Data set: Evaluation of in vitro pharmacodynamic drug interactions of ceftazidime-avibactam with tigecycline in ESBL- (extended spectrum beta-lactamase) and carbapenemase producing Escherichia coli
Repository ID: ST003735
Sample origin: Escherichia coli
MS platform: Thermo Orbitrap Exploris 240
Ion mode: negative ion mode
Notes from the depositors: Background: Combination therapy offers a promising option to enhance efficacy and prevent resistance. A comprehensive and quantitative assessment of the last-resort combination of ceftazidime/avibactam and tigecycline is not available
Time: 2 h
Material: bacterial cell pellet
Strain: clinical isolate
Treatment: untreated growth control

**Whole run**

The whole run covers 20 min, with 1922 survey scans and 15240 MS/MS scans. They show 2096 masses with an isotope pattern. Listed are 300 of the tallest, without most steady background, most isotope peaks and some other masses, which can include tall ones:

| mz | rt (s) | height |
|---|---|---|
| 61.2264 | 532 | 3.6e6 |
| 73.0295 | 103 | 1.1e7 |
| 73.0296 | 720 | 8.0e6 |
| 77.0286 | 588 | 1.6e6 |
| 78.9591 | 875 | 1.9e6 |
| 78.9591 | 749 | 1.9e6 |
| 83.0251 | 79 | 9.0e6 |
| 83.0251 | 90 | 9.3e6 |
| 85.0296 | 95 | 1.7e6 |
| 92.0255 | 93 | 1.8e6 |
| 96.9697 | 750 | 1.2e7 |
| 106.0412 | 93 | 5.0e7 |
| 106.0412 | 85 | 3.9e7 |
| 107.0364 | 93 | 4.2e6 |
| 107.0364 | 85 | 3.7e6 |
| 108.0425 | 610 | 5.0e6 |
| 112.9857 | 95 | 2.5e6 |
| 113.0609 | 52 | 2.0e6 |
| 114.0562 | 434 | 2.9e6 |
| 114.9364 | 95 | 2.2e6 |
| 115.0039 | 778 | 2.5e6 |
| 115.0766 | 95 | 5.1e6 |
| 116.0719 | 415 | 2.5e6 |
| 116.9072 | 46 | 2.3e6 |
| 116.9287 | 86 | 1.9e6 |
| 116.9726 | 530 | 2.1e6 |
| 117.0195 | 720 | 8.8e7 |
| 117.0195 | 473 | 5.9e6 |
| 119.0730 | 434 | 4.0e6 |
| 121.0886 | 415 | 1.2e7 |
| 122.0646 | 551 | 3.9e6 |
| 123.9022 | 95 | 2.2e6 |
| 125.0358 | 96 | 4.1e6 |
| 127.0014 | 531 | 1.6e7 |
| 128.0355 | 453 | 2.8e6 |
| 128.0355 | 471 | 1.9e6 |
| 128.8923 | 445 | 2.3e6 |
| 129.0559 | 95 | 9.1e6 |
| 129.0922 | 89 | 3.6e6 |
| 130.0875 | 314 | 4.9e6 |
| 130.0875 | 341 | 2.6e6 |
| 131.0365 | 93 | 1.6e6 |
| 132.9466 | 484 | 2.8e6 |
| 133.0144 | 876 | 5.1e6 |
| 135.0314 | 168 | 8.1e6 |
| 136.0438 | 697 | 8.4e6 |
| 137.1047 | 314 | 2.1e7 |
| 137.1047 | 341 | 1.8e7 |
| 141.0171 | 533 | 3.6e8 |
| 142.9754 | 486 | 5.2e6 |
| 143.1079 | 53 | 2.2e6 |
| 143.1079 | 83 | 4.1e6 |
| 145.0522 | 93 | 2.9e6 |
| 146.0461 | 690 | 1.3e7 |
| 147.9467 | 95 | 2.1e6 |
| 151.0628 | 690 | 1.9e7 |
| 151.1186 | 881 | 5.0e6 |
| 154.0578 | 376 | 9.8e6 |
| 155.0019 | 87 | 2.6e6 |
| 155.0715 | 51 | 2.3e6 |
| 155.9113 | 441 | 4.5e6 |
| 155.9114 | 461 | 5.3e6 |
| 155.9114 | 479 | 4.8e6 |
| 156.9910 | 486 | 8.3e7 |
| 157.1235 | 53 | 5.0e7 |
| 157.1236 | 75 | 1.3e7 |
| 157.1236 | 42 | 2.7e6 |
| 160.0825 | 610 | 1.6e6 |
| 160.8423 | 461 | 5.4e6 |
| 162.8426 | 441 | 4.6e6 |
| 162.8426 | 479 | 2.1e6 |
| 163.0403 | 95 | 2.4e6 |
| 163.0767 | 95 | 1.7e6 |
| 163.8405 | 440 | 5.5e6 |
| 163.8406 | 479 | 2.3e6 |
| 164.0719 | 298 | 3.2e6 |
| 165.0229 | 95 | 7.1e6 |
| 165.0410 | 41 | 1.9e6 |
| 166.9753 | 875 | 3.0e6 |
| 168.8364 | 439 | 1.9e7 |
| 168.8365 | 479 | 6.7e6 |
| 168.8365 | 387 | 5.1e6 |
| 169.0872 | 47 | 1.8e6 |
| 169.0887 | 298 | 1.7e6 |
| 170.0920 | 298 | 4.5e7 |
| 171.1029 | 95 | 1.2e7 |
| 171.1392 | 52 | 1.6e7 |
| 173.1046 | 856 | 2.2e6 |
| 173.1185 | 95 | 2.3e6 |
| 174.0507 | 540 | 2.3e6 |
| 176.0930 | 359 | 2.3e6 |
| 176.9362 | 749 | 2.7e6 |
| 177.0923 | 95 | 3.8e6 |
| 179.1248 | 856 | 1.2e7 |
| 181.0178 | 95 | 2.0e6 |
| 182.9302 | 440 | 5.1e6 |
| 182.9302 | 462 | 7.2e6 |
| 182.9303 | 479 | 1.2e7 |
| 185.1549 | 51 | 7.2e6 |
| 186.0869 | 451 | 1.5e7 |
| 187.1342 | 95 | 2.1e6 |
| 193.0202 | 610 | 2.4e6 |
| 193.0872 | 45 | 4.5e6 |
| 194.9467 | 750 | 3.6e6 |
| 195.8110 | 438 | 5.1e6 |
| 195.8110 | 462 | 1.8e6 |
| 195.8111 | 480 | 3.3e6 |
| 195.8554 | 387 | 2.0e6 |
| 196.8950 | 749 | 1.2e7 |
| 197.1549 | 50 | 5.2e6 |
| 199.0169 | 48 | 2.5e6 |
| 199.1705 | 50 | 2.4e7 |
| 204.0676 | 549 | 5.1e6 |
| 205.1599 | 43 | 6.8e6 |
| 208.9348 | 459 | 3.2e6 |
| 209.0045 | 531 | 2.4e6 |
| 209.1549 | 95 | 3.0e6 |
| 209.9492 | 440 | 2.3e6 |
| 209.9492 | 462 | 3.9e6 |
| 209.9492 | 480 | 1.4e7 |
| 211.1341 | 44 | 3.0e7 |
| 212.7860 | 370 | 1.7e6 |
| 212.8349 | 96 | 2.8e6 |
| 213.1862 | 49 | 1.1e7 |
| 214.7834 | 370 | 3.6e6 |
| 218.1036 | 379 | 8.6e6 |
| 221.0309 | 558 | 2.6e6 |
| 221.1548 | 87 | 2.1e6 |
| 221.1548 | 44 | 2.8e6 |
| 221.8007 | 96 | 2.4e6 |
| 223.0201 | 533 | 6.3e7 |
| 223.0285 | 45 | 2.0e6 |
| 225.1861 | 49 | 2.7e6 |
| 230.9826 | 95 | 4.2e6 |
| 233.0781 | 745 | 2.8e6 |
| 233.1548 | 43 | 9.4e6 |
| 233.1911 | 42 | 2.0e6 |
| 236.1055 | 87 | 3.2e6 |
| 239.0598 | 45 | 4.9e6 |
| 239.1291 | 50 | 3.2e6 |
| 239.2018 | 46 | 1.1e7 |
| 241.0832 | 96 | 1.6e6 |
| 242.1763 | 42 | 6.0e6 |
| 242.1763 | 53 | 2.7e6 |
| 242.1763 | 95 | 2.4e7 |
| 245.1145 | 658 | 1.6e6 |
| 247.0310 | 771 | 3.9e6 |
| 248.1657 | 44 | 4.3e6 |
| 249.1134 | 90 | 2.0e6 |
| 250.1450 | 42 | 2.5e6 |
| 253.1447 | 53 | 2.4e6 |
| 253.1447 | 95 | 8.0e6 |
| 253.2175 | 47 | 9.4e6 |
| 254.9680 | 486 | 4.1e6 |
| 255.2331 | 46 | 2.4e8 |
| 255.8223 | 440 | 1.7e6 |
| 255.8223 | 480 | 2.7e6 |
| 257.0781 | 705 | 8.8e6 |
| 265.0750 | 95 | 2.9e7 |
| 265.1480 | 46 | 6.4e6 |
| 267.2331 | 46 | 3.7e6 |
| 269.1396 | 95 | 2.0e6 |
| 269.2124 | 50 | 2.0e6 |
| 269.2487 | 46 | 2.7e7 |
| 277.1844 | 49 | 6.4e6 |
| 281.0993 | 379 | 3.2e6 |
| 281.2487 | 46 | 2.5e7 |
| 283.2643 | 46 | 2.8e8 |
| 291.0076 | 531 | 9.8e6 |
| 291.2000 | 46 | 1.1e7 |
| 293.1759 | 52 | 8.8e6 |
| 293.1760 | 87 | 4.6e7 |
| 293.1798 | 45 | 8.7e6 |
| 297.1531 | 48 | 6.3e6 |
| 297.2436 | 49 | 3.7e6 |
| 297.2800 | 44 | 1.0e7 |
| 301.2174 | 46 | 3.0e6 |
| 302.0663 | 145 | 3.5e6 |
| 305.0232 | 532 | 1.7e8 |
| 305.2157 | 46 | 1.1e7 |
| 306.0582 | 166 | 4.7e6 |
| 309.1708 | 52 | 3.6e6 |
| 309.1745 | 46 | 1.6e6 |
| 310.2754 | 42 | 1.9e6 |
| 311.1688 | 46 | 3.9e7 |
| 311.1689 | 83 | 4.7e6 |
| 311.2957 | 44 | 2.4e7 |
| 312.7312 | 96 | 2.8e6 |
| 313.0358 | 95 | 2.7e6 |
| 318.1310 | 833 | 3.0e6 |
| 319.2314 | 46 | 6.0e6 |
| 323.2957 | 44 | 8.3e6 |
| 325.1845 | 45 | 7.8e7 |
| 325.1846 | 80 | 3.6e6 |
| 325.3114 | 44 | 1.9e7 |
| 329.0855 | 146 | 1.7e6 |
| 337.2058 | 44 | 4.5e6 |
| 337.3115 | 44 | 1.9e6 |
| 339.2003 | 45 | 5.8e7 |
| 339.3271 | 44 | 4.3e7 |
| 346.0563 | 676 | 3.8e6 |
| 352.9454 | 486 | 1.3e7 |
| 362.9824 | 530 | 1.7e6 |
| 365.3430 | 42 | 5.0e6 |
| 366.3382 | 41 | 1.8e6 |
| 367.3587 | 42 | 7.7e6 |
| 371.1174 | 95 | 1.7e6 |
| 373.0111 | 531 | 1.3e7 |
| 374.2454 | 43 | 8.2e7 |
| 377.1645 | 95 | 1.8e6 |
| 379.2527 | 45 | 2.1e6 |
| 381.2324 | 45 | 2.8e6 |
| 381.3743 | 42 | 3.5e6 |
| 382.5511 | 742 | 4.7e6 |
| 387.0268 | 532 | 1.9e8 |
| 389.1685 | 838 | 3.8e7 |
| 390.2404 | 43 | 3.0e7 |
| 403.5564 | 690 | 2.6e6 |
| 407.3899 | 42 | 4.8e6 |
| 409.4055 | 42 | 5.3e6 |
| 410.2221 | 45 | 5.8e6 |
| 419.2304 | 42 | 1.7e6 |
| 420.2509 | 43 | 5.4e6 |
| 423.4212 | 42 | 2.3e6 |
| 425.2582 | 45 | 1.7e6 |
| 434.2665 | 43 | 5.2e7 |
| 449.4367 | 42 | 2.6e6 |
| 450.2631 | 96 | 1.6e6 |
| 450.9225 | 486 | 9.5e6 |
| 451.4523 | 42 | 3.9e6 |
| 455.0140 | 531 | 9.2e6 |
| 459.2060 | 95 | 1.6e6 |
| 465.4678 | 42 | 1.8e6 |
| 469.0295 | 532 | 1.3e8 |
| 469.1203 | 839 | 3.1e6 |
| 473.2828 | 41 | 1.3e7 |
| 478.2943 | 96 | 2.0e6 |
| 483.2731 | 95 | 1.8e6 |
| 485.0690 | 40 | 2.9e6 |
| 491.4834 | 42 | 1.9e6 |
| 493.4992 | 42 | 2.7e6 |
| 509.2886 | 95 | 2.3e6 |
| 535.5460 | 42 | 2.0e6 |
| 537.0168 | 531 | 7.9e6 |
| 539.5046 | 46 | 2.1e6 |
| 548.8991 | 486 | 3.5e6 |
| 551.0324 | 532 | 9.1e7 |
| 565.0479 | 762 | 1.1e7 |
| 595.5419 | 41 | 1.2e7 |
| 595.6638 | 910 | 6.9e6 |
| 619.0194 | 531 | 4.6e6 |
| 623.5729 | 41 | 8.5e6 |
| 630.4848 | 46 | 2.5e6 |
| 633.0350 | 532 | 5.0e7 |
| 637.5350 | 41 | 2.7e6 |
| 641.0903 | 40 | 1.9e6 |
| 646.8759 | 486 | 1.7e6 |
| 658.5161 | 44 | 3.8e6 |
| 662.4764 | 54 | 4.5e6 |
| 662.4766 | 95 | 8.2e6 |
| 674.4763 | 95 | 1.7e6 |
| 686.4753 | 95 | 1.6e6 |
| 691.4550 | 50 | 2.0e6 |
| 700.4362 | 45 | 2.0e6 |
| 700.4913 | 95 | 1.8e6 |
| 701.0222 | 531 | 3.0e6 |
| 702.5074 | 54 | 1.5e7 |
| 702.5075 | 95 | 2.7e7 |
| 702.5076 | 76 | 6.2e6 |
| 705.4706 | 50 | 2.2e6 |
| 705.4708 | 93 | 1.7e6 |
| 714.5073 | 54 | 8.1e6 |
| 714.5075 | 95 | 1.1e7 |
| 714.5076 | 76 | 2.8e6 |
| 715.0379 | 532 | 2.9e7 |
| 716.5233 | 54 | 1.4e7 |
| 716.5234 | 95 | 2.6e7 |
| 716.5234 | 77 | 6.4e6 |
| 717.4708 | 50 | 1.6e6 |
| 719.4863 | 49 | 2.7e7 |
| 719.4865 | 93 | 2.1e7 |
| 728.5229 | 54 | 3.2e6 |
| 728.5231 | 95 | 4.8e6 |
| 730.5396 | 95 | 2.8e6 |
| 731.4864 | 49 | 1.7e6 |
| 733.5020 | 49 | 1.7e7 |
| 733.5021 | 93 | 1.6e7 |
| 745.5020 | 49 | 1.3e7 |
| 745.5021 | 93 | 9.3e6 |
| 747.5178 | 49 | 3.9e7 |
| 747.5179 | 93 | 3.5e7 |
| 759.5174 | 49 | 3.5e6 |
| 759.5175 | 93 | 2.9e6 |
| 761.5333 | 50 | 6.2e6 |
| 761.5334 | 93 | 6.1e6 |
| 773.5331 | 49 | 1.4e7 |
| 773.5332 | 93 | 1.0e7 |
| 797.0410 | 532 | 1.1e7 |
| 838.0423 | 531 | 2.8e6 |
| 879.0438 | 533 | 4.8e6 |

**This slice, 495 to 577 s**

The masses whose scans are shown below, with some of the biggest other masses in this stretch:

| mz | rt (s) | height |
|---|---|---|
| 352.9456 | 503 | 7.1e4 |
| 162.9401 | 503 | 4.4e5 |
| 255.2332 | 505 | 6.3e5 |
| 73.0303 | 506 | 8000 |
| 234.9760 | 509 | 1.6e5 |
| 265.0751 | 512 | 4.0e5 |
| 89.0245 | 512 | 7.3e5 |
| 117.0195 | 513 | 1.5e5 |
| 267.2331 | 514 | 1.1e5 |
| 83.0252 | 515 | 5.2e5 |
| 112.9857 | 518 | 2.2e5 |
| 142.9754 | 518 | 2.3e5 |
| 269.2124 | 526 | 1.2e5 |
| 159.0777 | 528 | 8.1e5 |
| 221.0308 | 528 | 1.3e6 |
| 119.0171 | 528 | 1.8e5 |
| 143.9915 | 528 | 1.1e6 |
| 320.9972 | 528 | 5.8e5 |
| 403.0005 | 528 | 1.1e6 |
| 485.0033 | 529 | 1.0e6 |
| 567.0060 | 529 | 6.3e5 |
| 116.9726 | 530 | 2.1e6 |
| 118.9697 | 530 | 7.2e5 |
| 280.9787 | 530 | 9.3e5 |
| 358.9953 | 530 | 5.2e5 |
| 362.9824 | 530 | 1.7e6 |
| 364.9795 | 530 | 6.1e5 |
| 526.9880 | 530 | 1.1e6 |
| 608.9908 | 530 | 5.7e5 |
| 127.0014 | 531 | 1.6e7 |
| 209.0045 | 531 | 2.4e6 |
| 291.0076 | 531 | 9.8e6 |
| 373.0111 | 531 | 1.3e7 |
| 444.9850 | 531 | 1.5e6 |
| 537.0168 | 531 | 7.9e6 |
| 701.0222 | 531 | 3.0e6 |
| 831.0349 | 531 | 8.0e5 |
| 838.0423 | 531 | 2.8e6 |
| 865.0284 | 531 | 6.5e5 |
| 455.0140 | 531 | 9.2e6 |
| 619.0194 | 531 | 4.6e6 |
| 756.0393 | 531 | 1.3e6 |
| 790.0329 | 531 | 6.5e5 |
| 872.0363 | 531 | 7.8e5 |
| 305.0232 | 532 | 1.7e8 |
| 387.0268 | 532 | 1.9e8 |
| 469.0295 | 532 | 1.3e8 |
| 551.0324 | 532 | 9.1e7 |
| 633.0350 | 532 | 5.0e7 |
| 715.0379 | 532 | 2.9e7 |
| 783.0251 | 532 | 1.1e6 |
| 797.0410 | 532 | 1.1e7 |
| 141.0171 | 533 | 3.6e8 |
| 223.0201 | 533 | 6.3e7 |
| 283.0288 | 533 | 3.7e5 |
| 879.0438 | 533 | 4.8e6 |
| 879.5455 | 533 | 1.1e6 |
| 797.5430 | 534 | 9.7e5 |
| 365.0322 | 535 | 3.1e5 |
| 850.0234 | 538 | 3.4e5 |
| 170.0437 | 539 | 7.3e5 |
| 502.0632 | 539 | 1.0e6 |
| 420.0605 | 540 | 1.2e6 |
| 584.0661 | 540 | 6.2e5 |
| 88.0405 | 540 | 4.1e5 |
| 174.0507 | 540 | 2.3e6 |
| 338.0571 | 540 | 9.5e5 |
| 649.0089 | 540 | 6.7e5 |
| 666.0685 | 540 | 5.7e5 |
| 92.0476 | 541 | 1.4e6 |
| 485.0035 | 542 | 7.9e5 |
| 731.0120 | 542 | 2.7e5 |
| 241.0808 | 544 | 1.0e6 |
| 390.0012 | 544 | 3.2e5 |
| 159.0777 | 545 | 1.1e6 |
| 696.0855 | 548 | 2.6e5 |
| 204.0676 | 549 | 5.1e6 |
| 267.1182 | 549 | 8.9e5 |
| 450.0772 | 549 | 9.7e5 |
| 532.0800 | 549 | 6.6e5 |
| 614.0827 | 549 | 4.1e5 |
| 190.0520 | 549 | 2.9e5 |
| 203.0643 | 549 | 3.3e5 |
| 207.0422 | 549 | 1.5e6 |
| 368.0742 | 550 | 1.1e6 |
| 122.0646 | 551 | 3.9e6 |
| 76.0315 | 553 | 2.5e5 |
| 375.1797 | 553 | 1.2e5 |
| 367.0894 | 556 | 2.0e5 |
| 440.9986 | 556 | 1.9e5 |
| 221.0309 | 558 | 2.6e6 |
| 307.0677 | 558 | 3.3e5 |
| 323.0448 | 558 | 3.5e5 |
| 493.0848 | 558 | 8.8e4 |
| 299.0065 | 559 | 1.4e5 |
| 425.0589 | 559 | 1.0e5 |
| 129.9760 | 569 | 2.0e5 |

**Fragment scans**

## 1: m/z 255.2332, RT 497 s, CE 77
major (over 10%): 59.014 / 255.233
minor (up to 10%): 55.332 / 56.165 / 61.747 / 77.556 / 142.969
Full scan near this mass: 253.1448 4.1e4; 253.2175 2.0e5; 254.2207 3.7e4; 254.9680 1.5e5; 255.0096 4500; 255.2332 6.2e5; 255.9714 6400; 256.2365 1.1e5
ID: Composition C16H31O2-; not identified further. A better scan would help confirm this.

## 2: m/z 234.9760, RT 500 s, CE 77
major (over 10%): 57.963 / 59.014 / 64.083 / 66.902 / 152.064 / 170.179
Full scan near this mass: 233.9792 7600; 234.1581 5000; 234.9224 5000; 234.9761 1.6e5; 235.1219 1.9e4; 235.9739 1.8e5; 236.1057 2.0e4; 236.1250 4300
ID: Reads as inorganic or metal-containing ion. A better scan would help confirm this.

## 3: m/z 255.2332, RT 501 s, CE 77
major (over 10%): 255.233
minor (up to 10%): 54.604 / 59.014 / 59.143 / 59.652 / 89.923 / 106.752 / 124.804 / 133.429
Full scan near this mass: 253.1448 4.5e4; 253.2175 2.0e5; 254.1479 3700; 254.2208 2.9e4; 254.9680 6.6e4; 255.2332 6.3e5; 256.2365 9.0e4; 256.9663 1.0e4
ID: Composition C16H31O2-; not identified further. A better scan would help confirm this.

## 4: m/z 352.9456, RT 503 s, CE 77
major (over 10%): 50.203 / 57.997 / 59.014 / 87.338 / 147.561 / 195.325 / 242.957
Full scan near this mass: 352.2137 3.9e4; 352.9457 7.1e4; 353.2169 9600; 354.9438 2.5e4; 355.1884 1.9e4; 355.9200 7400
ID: Ion formula probably C9H5O13S-. A better scan would help confirm this. Much of the strong signal is not assigned to this ion.

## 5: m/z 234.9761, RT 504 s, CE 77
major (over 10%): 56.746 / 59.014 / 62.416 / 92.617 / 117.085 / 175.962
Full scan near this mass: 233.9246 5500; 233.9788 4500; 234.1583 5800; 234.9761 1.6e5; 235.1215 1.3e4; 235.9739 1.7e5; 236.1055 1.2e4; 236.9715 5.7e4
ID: Reads as inorganic or metal-containing ion. A better scan would help confirm this.

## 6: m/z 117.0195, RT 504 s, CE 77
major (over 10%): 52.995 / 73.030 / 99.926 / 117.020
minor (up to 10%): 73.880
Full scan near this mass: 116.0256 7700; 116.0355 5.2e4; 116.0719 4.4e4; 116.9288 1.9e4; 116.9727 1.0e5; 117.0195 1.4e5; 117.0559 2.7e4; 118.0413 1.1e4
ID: Composition C4H5O4-; not identified further.
Fragment ions: m/z 73.030 C3H5O2- loss of CO2; m/z 117.020 C4H5O4- (precursor)

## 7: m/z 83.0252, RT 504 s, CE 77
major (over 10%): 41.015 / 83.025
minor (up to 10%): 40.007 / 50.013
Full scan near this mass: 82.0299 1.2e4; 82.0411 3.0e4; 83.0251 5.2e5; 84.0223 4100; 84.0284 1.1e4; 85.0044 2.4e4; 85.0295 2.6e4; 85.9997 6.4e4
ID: Composition C3H3N2O-; not identified further.
Chance of each structure for C3H4N2O [M-H]-: 1,3-Dihydroimidazol-2-one, O=c1[nH]cc[nH]1 (0.28); Cyanoacetamide, N#CCC(N)=O (0.04); 4H-1,3-oxazol-5-imine, N=C1CN=CO1 (0.03); not listed (0.65)

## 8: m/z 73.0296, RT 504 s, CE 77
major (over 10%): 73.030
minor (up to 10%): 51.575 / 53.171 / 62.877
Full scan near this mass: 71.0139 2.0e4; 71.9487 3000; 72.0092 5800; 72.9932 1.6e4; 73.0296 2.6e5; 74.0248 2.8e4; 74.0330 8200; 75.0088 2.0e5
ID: Composition C3H5O2-; not identified further. A better scan would help confirm this.

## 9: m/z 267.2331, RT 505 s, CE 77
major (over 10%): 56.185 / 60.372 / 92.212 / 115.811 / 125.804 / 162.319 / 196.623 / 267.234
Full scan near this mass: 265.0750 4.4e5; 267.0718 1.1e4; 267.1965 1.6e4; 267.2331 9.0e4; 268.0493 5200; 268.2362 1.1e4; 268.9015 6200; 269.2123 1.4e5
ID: Ion formula probably C17H31O2-. A better scan would help confirm this. Much of the strong signal is not assigned to this ion.

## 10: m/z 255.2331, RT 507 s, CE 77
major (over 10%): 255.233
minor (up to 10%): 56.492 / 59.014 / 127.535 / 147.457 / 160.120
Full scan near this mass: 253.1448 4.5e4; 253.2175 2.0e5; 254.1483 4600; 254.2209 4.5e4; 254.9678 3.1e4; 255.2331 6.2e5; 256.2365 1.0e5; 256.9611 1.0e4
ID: Ion formula probably C16H31O2-. A better scan would help confirm this.

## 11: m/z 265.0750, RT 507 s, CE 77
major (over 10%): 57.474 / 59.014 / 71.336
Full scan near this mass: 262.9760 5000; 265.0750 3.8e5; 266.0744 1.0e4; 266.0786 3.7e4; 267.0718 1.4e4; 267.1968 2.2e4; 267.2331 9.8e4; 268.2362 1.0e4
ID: Ion formula probably C10H17O6S-. A better scan would help confirm this.
Fragment ions: m/z 59.014 C2H3O2-

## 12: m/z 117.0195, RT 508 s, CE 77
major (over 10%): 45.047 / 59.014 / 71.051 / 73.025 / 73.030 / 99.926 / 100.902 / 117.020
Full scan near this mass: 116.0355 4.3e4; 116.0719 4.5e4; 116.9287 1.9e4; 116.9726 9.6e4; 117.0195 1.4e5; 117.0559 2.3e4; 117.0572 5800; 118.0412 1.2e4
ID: Composition C4H5O4-; not identified further.
Fragment ions: m/z 59.014 C2H3O2- loss of C2H2O2; m/z 73.030 C3H5O2- loss of CO2; m/z 117.020 C4H5O4- (precursor)

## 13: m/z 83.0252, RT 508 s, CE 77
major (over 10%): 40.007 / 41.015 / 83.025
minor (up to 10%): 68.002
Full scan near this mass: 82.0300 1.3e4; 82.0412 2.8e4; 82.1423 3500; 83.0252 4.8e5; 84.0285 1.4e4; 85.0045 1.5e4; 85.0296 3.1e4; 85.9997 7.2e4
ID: Likely formula C3H4N2O ([M-H]-, ion C3H3N2O-).
Chance of each structure for C3H4N2O [M-H]-: N-cyanoacetamide, CC(=O)NC#N (0.43); not listed (0.57)
Fragment ions: m/z 68.002 C2N2O-•; m/z 83.025 C3H3N2O- (precursor)

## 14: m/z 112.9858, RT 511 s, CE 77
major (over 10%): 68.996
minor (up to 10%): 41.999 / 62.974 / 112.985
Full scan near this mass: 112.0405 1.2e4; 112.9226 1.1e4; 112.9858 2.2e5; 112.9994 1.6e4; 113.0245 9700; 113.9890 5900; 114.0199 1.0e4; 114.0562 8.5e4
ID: Likely formula C2HF3O2 ([M-H]-, ion C2F3O2-). Class: Carboxylic acids and derivatives.
Chance of each structure for C2HF3O2 [M-H]-: Trifluoroacetic acid, O=C(O)C(F)(F)F (0.49); 2,2-difluoro-2-hydroxyacetyl fluoride, O=C(F)C(O)(F)F (0.10); difluoromethyl carbonofluoridate, O=C(F)OC(F)F (0.05); not listed (0.36)
Fragment ions: m/z 68.996 CF3- loss of CO2; m/z 112.985 C2F3O2- (precursor)

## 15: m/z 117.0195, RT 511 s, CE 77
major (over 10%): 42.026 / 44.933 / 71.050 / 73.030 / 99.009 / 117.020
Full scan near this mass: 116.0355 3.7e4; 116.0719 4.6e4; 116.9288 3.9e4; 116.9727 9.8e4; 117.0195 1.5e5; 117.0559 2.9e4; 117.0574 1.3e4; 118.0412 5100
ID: Composition C4H5O4-; not identified further.
Fragment ions: m/z 73.030 C3H5O2- loss of CO2; m/z 99.009 C4H3O3- loss of H2O; m/z 117.020 C4H5O4- (precursor)

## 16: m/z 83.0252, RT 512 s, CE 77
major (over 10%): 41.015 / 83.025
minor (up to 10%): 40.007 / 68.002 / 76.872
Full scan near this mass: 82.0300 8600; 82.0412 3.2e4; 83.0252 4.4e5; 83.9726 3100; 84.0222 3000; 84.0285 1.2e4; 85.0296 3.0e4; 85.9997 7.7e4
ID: Likely formula C3H4N2O ([M-H]-, ion C3H3N2O-).
Chance of each structure for C3H4N2O [M-H]-: N-cyanoacetamide, CC(=O)NC#N (0.43); not listed (0.57)
Fragment ions: m/z 68.002 C2N2O-•; m/z 83.025 C3H3N2O- (precursor)

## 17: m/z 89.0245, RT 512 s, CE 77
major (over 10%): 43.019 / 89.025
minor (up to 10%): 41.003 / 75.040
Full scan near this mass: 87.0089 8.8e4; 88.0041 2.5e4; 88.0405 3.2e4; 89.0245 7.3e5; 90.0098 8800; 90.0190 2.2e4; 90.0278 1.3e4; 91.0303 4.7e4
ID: Composition C3H5O3-; not identified further.
Fragment ions: m/z 41.003 C2HO- loss of CH4O2; m/z 43.019 C2H3O- loss of CH2O2; m/z 89.025 C3H5O3- (precursor)

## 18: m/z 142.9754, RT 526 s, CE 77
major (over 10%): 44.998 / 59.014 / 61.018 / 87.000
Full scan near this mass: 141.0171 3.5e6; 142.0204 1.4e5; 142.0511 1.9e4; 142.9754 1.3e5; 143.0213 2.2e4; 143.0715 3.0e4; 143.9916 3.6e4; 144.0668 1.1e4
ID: Probably not a sample metabolite as such: salt cluster ion, C3H4O4K-. A better scan would help confirm this.

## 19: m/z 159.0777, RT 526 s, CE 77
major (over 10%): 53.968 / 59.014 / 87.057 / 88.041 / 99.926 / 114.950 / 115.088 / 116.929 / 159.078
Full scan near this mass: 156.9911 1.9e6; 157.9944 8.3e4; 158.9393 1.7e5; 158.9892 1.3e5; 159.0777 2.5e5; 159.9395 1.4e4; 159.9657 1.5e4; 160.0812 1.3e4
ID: Composition C6H11N2O3-; not identified further. The spectrum may be mixed.

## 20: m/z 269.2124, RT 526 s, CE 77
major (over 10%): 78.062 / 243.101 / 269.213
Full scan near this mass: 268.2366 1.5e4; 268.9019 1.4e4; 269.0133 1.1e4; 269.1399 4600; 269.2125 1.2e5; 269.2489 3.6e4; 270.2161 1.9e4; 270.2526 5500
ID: Ion formula probably C16H29O3-. A better scan would help confirm this.

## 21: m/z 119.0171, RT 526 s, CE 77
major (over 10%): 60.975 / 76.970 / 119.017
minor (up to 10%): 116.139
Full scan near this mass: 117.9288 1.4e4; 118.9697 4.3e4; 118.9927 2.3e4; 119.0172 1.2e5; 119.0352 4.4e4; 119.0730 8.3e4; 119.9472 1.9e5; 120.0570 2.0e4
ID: Ion formula probably C4H7O2S-. A better scan would help confirm this. The spectrum may be mixed.
Chance of each structure for C4H8O2S [M-H]-: Allyl methyl sulfone, C=CCS(C)(=O)=O (0.10); not listed (0.90)
Fragment ions: m/z 60.975 CHOS- loss of C3H6O; m/z 76.970 CHO2S- loss of C3H6; m/z 119.017 C4H7O2S- (precursor)

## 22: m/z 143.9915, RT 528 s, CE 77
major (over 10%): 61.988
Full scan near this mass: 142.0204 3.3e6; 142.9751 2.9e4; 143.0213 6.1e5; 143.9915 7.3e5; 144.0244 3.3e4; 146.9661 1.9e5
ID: Probably not a sample metabolite as such: salt cluster ion, C2H3NO5Na-.

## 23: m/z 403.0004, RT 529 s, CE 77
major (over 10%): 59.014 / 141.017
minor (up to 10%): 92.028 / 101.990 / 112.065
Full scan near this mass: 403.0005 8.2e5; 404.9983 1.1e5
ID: Probably not a sample metabolite as such: salt cluster ion, C10H15O10Na3K-. A better scan would help confirm this.

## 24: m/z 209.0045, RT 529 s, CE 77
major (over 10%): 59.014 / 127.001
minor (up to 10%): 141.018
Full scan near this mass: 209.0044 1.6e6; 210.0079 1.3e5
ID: Probably not a sample metabolite as such: salt cluster ion, C5H7O6Na2-.

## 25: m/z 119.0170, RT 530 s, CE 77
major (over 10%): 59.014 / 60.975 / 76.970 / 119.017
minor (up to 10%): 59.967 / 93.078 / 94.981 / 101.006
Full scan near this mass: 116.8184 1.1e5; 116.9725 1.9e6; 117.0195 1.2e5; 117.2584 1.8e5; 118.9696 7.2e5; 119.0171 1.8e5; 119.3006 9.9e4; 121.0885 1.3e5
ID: Ion formula probably C4H7O2S-. The spectrum may be mixed.
Fragment ions: m/z 59.014 C2H3O2- loss of C2H4S; m/z 60.975 CHOS- loss of C3H6O; m/z 76.970 CHO2S- loss of C3H6; m/z 101.006 C4H5OS- loss of H2O; m/z 119.017 C4H7O2S- (precursor)

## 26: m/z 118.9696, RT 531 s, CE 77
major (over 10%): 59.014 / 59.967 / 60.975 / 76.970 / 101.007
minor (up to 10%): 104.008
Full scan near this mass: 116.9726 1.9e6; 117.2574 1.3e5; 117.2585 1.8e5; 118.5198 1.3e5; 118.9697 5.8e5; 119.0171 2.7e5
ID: Reads as inorganic or metal-containing ion.

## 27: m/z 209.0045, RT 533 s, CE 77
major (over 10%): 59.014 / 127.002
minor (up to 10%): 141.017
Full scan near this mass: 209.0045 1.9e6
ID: Probably not a sample metabolite as such: salt cluster ion, C5H7O6Na2-.

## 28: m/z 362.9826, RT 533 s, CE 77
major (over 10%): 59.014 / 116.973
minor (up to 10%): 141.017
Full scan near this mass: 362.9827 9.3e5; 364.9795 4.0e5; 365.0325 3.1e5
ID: Probably not a sample metabolite as such: salt cluster ion, C8H12O8ClNa4-.

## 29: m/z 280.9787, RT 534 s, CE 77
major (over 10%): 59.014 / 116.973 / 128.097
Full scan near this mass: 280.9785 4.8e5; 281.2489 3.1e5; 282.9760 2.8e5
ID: Probably not a sample metabolite as such: salt cluster ion, C6H9O6ClNa3-. A better scan would help confirm this.

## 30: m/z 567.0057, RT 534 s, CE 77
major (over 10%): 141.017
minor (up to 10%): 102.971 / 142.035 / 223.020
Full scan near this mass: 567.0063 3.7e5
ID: Probably not a sample metabolite as such: salt cluster ion, C14H21O14Na5K-.

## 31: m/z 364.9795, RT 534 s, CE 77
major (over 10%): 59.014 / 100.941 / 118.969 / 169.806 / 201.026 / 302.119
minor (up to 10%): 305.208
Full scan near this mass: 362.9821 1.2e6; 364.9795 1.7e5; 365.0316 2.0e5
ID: Formula candidates: C6H11N2O12P2- 0.12. The spectrum may be mixed.

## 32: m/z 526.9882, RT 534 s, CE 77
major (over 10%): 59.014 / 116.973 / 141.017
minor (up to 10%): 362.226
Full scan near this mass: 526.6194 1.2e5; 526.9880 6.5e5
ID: Reads as inorganic or metal-containing ion.

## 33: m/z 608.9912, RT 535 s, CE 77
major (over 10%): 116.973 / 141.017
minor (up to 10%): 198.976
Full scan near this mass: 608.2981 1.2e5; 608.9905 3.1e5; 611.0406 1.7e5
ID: Reads as inorganic or metal-containing ion.

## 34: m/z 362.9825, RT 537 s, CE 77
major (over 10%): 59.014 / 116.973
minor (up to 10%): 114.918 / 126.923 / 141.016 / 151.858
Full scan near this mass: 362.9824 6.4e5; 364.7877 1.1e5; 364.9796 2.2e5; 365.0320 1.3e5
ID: Probably not a sample metabolite as such: salt cluster ion, C8H12O8ClNa4-.

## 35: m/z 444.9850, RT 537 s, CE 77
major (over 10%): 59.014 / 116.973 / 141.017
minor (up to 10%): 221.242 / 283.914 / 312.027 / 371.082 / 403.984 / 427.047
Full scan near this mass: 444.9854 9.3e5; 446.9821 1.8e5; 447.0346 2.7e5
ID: Reads as inorganic or metal-containing ion. A better scan would help confirm this.

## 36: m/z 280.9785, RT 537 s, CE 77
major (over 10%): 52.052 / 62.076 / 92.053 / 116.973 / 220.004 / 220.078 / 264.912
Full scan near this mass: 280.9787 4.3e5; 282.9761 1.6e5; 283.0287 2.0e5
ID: Probably not a sample metabolite as such: salt cluster ion, C6H9O6ClNa3-. A better scan would help confirm this.

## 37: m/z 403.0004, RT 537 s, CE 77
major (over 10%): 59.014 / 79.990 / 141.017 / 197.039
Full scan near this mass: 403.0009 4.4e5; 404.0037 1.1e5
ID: Probably not a sample metabolite as such: salt cluster ion, C8H15O12PNa3-.

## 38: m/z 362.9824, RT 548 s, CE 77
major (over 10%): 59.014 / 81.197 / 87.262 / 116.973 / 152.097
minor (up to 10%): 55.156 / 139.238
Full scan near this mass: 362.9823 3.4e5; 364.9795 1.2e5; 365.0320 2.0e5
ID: Probably not a sample metabolite as such: salt cluster ion, C8H12O8ClNa4-. A better scan would help confirm this.

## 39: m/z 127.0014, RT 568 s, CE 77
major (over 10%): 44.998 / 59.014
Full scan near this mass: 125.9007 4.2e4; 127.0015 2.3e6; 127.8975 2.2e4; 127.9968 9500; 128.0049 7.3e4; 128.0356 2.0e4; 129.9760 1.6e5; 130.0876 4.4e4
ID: Probably not a sample metabolite as such: salt cluster ion, C3H4O4Na-.

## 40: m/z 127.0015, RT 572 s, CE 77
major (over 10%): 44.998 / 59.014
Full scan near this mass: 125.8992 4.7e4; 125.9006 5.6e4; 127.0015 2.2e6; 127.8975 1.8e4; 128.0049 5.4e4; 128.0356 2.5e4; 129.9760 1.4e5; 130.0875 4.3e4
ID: Probably not a sample metabolite as such: salt cluster ion, C3H4O4Na-. A better scan would help confirm this.

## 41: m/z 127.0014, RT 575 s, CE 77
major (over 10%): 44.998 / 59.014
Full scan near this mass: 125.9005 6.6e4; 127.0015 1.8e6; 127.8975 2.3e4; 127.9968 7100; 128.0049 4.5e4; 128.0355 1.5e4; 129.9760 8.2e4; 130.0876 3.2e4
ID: Probably not a sample metabolite as such: salt cluster ion, C3H4O4Na-. A better scan would help confirm this.

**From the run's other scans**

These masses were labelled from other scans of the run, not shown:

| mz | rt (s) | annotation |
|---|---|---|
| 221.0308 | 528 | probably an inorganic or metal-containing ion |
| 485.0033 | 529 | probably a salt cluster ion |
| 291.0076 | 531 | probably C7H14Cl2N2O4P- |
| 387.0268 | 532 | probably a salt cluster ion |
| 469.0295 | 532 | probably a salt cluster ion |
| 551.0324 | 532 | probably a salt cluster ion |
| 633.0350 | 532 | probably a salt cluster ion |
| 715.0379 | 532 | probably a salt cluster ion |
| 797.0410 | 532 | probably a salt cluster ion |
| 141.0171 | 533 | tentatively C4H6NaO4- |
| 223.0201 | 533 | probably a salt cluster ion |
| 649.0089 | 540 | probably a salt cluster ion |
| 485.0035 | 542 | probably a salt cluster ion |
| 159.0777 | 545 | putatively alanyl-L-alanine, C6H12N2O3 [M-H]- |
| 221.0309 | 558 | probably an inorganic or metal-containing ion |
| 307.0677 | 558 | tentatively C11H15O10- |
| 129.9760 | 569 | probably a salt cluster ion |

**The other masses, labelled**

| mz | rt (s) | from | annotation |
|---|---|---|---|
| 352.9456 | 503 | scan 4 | tentatively C9H5O13S- (the spectrum may be mixed) |
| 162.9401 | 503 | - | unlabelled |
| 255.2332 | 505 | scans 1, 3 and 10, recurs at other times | probably C16H31O2- (perhaps background, or a peak's tail) |
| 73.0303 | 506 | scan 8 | probably C3H5O2- |
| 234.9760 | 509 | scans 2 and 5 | probably an inorganic or metal-containing ion |
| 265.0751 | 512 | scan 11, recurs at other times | tentatively C10H17O6S- (perhaps background, or a peak's tail) |
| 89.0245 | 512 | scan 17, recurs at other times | C3H5O3- (perhaps background, or a peak's tail) |
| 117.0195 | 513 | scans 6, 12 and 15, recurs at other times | C4H5O4- (perhaps background, or a peak's tail) |
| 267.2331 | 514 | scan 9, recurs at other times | tentatively C17H31O2- (the spectrum may be mixed) (perhaps background, or a peak's tail) |
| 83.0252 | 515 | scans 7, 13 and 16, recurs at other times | probably C3H4N2O [M-H]- (perhaps background, or a peak's tail) |
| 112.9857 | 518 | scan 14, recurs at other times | probably C2HF3O2 [M-H]- (perhaps background, or a peak's tail) |
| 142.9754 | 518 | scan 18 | probably a salt cluster ion |
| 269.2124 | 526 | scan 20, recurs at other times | tentatively C16H29O3- (perhaps background, or a peak's tail) |
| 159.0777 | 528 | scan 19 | probably C6H11N2O3- (the spectrum may be mixed) |
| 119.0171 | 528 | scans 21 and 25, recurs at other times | tentatively C4H7O2S- (the spectrum may be mixed) (perhaps background, or a peak's tail) |
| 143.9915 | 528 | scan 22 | probably a salt cluster ion |
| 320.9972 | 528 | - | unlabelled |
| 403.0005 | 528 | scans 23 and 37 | probably a salt cluster ion |
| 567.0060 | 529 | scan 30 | probably a salt cluster ion |
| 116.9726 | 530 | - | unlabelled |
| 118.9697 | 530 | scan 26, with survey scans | probably an isotope peak of 116.9726 |
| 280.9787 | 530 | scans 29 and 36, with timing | probably [M+Cl]- of the molecule that gives 291.0076 (C6H13Cl2N2O2P) |
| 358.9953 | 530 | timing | probably [M+HCOO+HCOONa]- of the molecule that gives 291.0076 (C6H13Cl2N2O2P) |
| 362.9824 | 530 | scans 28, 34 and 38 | probably a salt cluster ion |
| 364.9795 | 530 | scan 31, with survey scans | probably an isotope peak of 362.9824 |
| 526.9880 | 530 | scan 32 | probably an inorganic or metal-containing ion |
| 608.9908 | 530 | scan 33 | probably an inorganic or metal-containing ion |
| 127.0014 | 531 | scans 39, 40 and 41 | probably a salt cluster ion |
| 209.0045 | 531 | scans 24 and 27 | probably a salt cluster ion |
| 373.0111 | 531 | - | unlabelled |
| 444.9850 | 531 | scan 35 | probably an inorganic or metal-containing ion |
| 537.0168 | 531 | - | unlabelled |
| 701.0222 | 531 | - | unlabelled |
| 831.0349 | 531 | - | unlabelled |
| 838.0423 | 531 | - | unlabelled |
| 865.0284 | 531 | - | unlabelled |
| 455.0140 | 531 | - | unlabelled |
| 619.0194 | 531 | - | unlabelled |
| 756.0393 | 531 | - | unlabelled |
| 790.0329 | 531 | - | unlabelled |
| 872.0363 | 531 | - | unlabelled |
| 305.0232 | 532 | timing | probably [M+CH3COO]- of the molecule that gives 291.0076 (C6H13Cl2N2O2P) |
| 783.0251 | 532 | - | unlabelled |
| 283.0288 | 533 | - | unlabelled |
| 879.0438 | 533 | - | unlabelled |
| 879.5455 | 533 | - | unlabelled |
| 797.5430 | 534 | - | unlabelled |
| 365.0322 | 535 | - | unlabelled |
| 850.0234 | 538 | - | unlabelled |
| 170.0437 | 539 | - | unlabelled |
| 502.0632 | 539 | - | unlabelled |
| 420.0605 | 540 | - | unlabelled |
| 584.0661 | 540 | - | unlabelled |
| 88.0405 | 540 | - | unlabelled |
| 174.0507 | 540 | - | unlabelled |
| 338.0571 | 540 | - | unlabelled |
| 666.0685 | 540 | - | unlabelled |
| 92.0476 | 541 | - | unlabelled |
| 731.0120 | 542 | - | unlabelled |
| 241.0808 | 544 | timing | probably [M-H+CH3COONa]- of the molecule that gives 159.0777 (putatively alanyl-L-alanine) |
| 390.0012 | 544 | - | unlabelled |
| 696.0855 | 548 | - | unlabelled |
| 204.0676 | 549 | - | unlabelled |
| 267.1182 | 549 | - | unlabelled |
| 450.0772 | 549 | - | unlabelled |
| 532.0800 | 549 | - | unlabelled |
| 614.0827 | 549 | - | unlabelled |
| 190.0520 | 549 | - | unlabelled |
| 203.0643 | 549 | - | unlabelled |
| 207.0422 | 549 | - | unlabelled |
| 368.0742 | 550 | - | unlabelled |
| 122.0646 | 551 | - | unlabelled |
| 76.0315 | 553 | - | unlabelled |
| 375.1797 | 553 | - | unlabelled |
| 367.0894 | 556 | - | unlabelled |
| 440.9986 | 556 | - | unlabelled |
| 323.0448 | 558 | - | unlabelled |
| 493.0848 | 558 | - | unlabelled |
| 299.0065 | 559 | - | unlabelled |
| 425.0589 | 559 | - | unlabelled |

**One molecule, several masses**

- At 531 s, 4 masses probably come from one molecule, C6H13Cl2N2O2P: 291.0076 [M+HCOO]-, 305.0232 [M+CH3COO]-, 280.9787 [M+Cl]- and 358.9953 [M+HCOO+HCOONa]-.
- At 545 s, 2 masses probably come from one molecule, putatively alanyl-L-alanine (C6H12N2O3): 159.0777 [M-H]- and 241.0808 [M-H+CH3COONa]-.